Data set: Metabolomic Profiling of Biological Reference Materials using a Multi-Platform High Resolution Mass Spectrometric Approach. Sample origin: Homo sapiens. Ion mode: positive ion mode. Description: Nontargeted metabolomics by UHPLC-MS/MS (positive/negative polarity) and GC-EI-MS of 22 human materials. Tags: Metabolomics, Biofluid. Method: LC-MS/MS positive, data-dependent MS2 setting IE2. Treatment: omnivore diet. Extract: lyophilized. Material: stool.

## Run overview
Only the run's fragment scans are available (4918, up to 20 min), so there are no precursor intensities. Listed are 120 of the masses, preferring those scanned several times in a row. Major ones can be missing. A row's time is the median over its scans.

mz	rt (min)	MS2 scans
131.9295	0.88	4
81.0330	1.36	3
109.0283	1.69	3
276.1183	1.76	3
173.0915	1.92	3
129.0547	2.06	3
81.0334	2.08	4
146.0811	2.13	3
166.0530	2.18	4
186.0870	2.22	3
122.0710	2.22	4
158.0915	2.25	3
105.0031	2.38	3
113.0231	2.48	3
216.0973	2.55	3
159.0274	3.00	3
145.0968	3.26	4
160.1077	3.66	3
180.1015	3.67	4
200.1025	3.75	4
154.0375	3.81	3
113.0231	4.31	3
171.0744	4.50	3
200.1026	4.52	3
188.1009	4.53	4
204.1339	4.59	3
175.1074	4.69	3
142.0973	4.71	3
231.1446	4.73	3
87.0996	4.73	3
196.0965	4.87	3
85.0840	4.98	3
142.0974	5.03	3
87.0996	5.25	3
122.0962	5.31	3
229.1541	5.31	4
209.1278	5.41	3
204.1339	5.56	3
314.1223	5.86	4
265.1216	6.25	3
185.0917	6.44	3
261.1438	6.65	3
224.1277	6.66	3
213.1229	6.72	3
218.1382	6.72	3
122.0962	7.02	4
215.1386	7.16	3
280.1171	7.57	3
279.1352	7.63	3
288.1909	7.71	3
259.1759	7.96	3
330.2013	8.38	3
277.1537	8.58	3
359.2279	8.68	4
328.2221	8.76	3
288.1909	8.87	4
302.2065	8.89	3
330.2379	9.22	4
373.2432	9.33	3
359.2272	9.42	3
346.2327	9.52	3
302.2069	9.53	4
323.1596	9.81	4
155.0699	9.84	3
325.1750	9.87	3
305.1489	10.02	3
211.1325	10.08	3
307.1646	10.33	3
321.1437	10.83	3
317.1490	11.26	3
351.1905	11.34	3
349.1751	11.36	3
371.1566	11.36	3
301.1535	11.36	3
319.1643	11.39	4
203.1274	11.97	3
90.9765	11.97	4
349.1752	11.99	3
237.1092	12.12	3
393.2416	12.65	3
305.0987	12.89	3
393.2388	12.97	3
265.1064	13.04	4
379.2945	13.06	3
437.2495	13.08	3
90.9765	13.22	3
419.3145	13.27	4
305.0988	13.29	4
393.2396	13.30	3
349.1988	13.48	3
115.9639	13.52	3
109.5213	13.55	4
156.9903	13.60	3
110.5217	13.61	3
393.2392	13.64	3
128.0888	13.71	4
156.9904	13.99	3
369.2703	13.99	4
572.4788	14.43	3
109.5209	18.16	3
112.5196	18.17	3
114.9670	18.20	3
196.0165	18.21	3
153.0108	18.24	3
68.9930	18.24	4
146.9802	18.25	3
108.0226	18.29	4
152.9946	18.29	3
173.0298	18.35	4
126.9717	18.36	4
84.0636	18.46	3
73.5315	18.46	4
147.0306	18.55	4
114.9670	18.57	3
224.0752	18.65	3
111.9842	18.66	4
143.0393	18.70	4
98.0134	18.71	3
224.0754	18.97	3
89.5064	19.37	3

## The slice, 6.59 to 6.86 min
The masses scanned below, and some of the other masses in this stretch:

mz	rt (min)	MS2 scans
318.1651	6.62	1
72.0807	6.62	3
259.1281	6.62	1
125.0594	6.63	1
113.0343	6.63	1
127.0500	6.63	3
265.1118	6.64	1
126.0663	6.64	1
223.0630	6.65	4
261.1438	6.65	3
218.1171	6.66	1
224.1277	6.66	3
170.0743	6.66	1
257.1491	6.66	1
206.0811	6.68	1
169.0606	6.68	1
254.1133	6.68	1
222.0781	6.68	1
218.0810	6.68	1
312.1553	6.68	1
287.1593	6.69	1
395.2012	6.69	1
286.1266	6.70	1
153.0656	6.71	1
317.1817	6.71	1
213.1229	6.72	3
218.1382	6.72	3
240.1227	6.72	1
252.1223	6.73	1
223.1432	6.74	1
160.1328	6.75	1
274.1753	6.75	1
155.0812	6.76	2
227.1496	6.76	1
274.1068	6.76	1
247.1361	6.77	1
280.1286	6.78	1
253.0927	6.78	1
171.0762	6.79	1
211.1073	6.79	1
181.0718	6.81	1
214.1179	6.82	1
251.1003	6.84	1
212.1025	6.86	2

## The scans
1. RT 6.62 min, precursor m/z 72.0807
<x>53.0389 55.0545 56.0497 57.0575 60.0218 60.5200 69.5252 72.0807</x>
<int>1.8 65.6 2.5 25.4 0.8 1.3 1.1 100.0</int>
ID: C4H10N+; most likely C4H9N as [M+H]+. No structure assigned. Estimated probability 0.92.
Fragment ions: 72.0807 = precursor | 55.0545 = C4H7+ loss of NH3
Candidates, with the chance of each: 19% Pyrrolidine, C1CCNC1 as [M+H]+ | 5% 1-amino-2-methylpropan-2-ol, CC(C)(O)CN as [M+H-H2O]+ | 76% not listed

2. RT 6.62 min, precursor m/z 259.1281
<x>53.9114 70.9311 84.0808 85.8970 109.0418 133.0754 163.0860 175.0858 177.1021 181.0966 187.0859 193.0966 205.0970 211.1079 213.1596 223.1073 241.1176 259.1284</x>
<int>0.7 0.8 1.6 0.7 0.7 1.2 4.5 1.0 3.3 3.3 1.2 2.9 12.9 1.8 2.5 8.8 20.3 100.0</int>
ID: C11H19N2O5+; most likely C11H18N2O5 as [M+H]+. No structure assigned. Estimated probability 0.96.
Fragment ions: 259.1284 = precursor | 241.1176 = C11H17N2O4+ loss of H2O | 223.1073 = C11H15N2O3+ loss of 2 H2O | 211.1079 = C10H15N2O3+ loss of CH4O2 | 205.0970 = C11H13N2O2+ loss of 3 H2O | 193.0966 = C10H13N2O2+ | 187.0859 = C11H11N2O+ | 181.0966 = C9H13N2O2+ loss of C2H6O3 | 177.1021 = C10H13N2O+ | 175.0858 = C10H11N2O+ | 163.0860 = C9H11N2O+ | 133.0754 = C8H9N2+ | 84.0808 = C5H10N+
Candidates for C11H18N2O5 [M+H]+, with the chance of each: 19% 4-[5-(2,3-dihydroxypropyl)pyrazin-2-yl]butane-1,2,3-triol, OCC(O)Cc1cnc(CC(O)C(O)CO)cn1 | 19% 4-[6-(2,3-dihydroxypropyl)pyrazin-2-yl]butane-1,2,3-triol, OCC(O)Cc1cncc(CC(O)C(O)CO)n1 | 62% not listed

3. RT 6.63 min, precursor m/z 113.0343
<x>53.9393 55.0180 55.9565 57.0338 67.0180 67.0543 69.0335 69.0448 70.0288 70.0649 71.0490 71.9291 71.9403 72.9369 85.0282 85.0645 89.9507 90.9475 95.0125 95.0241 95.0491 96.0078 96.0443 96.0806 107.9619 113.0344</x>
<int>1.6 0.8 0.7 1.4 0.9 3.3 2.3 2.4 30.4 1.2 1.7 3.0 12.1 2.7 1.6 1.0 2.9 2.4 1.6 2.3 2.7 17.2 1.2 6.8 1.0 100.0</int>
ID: Tentatively Uracil, O=c1cc[nH]c(=O)[nH]1 (C4H4N2O2, [M+H]+). Estimated probability 0.63.
Fragment ions: 113.0344 = precursor | 96.0078 = C4H2NO2+ loss of NH3 | 95.0241 = C4H3N2O+ loss of H2O | 70.0288 = C3H4NO+ loss of HNCO | 69.0448 = C3H5N2+ loss of CO2 | 57.0338 = C3H5O+ loss of CN2O
Candidates for C4H4N2O2 [M+H]+, with the chance of each: 63% Uracil, O=c1cc[nH]c(=O)[nH]1 | 37% not listed

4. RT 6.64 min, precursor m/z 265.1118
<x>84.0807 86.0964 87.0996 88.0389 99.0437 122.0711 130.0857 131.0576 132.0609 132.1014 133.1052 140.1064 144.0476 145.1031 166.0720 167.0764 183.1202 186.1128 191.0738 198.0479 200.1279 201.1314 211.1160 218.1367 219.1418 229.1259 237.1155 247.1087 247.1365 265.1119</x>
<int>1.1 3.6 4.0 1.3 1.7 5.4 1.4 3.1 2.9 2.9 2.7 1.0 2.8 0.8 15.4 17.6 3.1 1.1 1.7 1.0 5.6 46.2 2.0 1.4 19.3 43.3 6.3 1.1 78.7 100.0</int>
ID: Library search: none. No confident formula. By mass alone: 166.0720 C6H8N5O+, 122.0711 C6H8N3+.

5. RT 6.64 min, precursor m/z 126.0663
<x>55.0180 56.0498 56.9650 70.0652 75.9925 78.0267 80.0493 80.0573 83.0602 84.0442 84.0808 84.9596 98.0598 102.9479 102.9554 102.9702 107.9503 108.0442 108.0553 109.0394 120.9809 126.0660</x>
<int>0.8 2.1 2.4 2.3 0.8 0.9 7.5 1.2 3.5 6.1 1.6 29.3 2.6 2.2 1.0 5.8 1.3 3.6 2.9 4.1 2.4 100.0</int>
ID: C5H8N3O+; most likely C5H7N3O as [M+H]+. No structure assigned.

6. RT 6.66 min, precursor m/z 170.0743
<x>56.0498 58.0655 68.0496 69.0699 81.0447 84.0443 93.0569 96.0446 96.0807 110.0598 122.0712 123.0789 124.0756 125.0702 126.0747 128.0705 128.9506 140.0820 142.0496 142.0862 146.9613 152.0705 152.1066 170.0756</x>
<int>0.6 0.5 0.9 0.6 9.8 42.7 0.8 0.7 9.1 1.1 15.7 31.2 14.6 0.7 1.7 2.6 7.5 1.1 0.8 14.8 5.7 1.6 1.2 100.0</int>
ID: The ion is C7H12N3S+. This scan alone may not settle the call.

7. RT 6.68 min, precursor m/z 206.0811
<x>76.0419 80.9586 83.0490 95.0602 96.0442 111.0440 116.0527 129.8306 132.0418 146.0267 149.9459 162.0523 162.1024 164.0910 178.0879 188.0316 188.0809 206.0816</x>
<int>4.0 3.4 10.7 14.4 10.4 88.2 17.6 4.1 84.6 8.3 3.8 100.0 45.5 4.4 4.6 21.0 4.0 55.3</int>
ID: Ion formula probably C11H12NO3+. This spectrum alone may not be enough to confirm it.

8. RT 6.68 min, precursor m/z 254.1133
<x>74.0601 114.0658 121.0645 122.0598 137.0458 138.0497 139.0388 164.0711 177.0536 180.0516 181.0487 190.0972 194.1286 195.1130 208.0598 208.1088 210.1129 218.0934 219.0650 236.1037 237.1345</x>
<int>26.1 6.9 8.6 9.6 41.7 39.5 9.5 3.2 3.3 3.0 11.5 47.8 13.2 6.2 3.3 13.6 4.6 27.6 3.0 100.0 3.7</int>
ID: C11H16N3O4+; most likely C11H15N3O4 as [M+H]+. No structure assigned.

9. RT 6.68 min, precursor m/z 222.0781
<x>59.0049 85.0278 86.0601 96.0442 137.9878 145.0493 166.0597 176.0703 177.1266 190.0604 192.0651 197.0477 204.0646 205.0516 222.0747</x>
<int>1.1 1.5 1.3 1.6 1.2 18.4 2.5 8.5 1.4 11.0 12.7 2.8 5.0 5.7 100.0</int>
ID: Ion formula probably C11H12NO4+. Estimated probability 0.90.
Fragment ions: 222.0747 = precursor | 204.0646 = C11H10NO3+ loss of H2O | 192.0651 = C10H10NO3+ loss of CH2O | 176.0703 = C10H10NO2+ loss of CH2O2 | 145.0493 = C6H9O4+ loss of C5H3N | 96.0442 = C5H6NO+ | 86.0601 = C4H8NO+ | 85.0278 = C4H5O2+

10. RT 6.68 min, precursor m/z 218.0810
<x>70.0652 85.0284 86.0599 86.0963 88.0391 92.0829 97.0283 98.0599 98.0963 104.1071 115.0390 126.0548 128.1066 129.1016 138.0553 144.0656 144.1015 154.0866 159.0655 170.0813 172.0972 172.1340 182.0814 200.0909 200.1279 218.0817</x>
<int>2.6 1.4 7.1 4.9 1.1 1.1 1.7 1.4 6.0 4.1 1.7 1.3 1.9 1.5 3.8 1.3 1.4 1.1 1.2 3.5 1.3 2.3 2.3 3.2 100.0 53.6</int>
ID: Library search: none. No confident formula. By mass alone: 86.0599 C4H8NO+.

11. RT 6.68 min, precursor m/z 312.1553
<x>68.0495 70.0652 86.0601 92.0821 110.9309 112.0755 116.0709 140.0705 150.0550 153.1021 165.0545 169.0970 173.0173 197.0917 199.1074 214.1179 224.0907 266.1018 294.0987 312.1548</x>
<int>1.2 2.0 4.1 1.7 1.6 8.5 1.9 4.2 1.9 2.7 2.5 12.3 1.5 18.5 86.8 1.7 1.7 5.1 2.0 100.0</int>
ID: Ion formula probably C14H22N3O5+. Estimated probability 0.89.
Fragment ions: 312.1548 = precursor | 266.1018 = C13H16NO5+ loss of CH6N2 | 199.1074 = C9H15N2O3+ | 197.0917 = C9H13N2O3+ | 169.0970 = C8H13N2O2+ | 140.0705 = C7H10NO2+ | 112.0755 = C6H10NO+ | 86.0601 = C4H8NO+
Candidates for C14H21N3O5 [M+H]+, with the chance of each: 15% CC(=O)N1CCCC1C(=O)NCC(=O)N1CCCC1C(=O)O | 85% not listed

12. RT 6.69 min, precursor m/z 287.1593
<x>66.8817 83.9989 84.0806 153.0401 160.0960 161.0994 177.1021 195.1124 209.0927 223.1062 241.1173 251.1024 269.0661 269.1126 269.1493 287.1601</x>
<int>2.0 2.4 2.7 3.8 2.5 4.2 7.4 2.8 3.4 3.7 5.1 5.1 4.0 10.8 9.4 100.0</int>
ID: Ion formula probably C13H23N2O5+. This ion alone may not settle the call.

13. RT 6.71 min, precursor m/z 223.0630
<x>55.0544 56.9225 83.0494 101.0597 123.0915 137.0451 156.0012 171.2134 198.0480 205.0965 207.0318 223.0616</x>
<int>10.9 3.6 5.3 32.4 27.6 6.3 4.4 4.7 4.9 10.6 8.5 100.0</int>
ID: Reads as siloxane background ion. This scan alone may not settle the call. Estimated probability 0.93.

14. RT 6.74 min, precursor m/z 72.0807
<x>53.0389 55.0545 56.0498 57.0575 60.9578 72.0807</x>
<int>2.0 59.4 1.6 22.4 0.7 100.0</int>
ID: C4H10N+; most likely C4H9N as [M+H]+. No structure assigned. Estimated probability 0.92.
Fragment ions: 72.0807 = precursor | 55.0545 = C4H7+ loss of NH3
Candidates, with the chance of each: 19% Pyrrolidine, C1CCNC1 as [M+H]+ | 5% 1-amino-2-methylpropan-2-ol, CC(C)(O)CN as [M+H-H2O]+ | 76% not listed

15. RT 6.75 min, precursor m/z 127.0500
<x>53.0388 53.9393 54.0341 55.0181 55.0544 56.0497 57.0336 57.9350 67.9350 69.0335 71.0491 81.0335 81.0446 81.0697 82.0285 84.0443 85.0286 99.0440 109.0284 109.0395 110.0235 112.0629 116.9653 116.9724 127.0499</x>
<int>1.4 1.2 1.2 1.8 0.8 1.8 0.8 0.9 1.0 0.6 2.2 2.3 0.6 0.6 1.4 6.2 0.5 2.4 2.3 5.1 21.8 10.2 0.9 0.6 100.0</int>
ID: [M+H]+ of C5H6N2O2, probably Thymine, Cc1cnc(O)nc1O. Estimated probability 0.87.
Fragment ions: 127.0499 = precursor | 110.0235 = C5H4NO2+ loss of NH3 | 109.0395 = C5H5N2O+ loss of H2O | 84.0443 = C4H6NO+ loss of HNCO | 82.0285 = C4H4NO+ loss of CH3NO | 71.0491 = C4H7O+ loss of CN2O | 56.0497 = C3H6N+ loss of C2HNO2 | 55.0181 = C3H3O+ loss of C2H4N2O | 54.0341 = C3H4N+ loss of C2H3NO2 | 53.0388 = C4H5+ loss of CH2N2O2
Candidates for C5H6N2O2 [M+H]+, with the chance of each: 87% Thymine, Cc1cnc(O)nc1O | 13% not listed

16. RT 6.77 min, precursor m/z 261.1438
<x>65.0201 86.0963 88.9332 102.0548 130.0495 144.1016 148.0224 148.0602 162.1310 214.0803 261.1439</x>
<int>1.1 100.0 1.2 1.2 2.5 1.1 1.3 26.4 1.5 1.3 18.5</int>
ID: Likely Leu-Glu, CC(C)CC(N)C(=O)NC(CCC(=O)O)C(=O)O or a close isomer (C11H20N2O5, [M+H]+). Estimated probability 0.88.
Fragment ions: 261.1439 = precursor | 148.0602 = C5H10NO4+ | 86.0963 = C5H12N+

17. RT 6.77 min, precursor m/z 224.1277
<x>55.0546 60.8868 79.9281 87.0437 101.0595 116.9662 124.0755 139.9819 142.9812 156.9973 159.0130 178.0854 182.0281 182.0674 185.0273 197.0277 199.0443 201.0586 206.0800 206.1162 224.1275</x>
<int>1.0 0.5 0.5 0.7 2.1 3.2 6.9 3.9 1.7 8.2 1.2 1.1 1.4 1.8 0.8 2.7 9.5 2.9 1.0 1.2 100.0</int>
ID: The ion is C12H18NO3+. This scan alone may not settle the call.

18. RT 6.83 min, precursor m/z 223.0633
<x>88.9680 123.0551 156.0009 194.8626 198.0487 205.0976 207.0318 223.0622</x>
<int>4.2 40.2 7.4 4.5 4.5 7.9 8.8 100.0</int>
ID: Reads as siloxane background ion. This scan alone may not settle the call. Estimated probability 0.93.

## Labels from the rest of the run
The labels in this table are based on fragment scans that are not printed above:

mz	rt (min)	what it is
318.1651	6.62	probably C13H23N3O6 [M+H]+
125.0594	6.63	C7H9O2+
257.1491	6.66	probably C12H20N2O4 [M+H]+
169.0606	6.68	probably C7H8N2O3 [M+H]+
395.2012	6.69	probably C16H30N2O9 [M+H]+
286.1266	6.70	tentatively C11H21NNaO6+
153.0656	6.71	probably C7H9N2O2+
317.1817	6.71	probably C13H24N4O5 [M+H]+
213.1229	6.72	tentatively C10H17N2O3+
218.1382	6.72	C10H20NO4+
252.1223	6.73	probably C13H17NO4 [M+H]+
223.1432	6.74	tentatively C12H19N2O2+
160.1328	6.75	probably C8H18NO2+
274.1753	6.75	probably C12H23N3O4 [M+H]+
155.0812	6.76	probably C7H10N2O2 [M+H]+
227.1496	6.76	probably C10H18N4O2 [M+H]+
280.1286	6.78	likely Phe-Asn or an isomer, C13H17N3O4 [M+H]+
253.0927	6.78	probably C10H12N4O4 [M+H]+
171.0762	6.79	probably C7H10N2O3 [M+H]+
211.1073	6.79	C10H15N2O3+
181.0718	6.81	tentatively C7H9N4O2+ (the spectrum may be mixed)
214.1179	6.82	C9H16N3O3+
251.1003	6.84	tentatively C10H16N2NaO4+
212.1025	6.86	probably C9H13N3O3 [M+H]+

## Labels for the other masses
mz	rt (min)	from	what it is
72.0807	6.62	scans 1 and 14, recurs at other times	probably C4H9N [M+H]+ (perhaps background, or a peak's tail)
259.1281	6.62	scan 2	probably C11H18N2O5 [M+H]+
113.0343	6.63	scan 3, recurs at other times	tentatively Uracil, C4H4N2O2 [M+H]+ (perhaps background, or a peak's tail)
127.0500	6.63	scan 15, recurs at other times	likely Thymine, C5H6N2O2 [M+H]+ (perhaps background, or a peak's tail)
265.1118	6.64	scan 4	unassigned
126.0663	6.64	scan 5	probably C5H7N3O [M+H]+
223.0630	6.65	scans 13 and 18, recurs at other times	probably a siloxane background ion (perhaps background, or a peak's tail)
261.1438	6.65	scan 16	likely Leu-Glu or an isomer, C11H20N2O5 [M+H]+
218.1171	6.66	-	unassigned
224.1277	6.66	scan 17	probably C12H18NO3+
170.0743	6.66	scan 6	probably C7H12N3S+
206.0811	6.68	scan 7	tentatively C11H12NO3+
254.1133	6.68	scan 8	probably C11H15N3O4 [M+H]+
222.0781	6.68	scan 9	tentatively C11H12NO4+
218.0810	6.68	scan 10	unassigned
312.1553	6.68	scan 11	tentatively C14H22N3O5+
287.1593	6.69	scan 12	tentatively C13H23N2O5+
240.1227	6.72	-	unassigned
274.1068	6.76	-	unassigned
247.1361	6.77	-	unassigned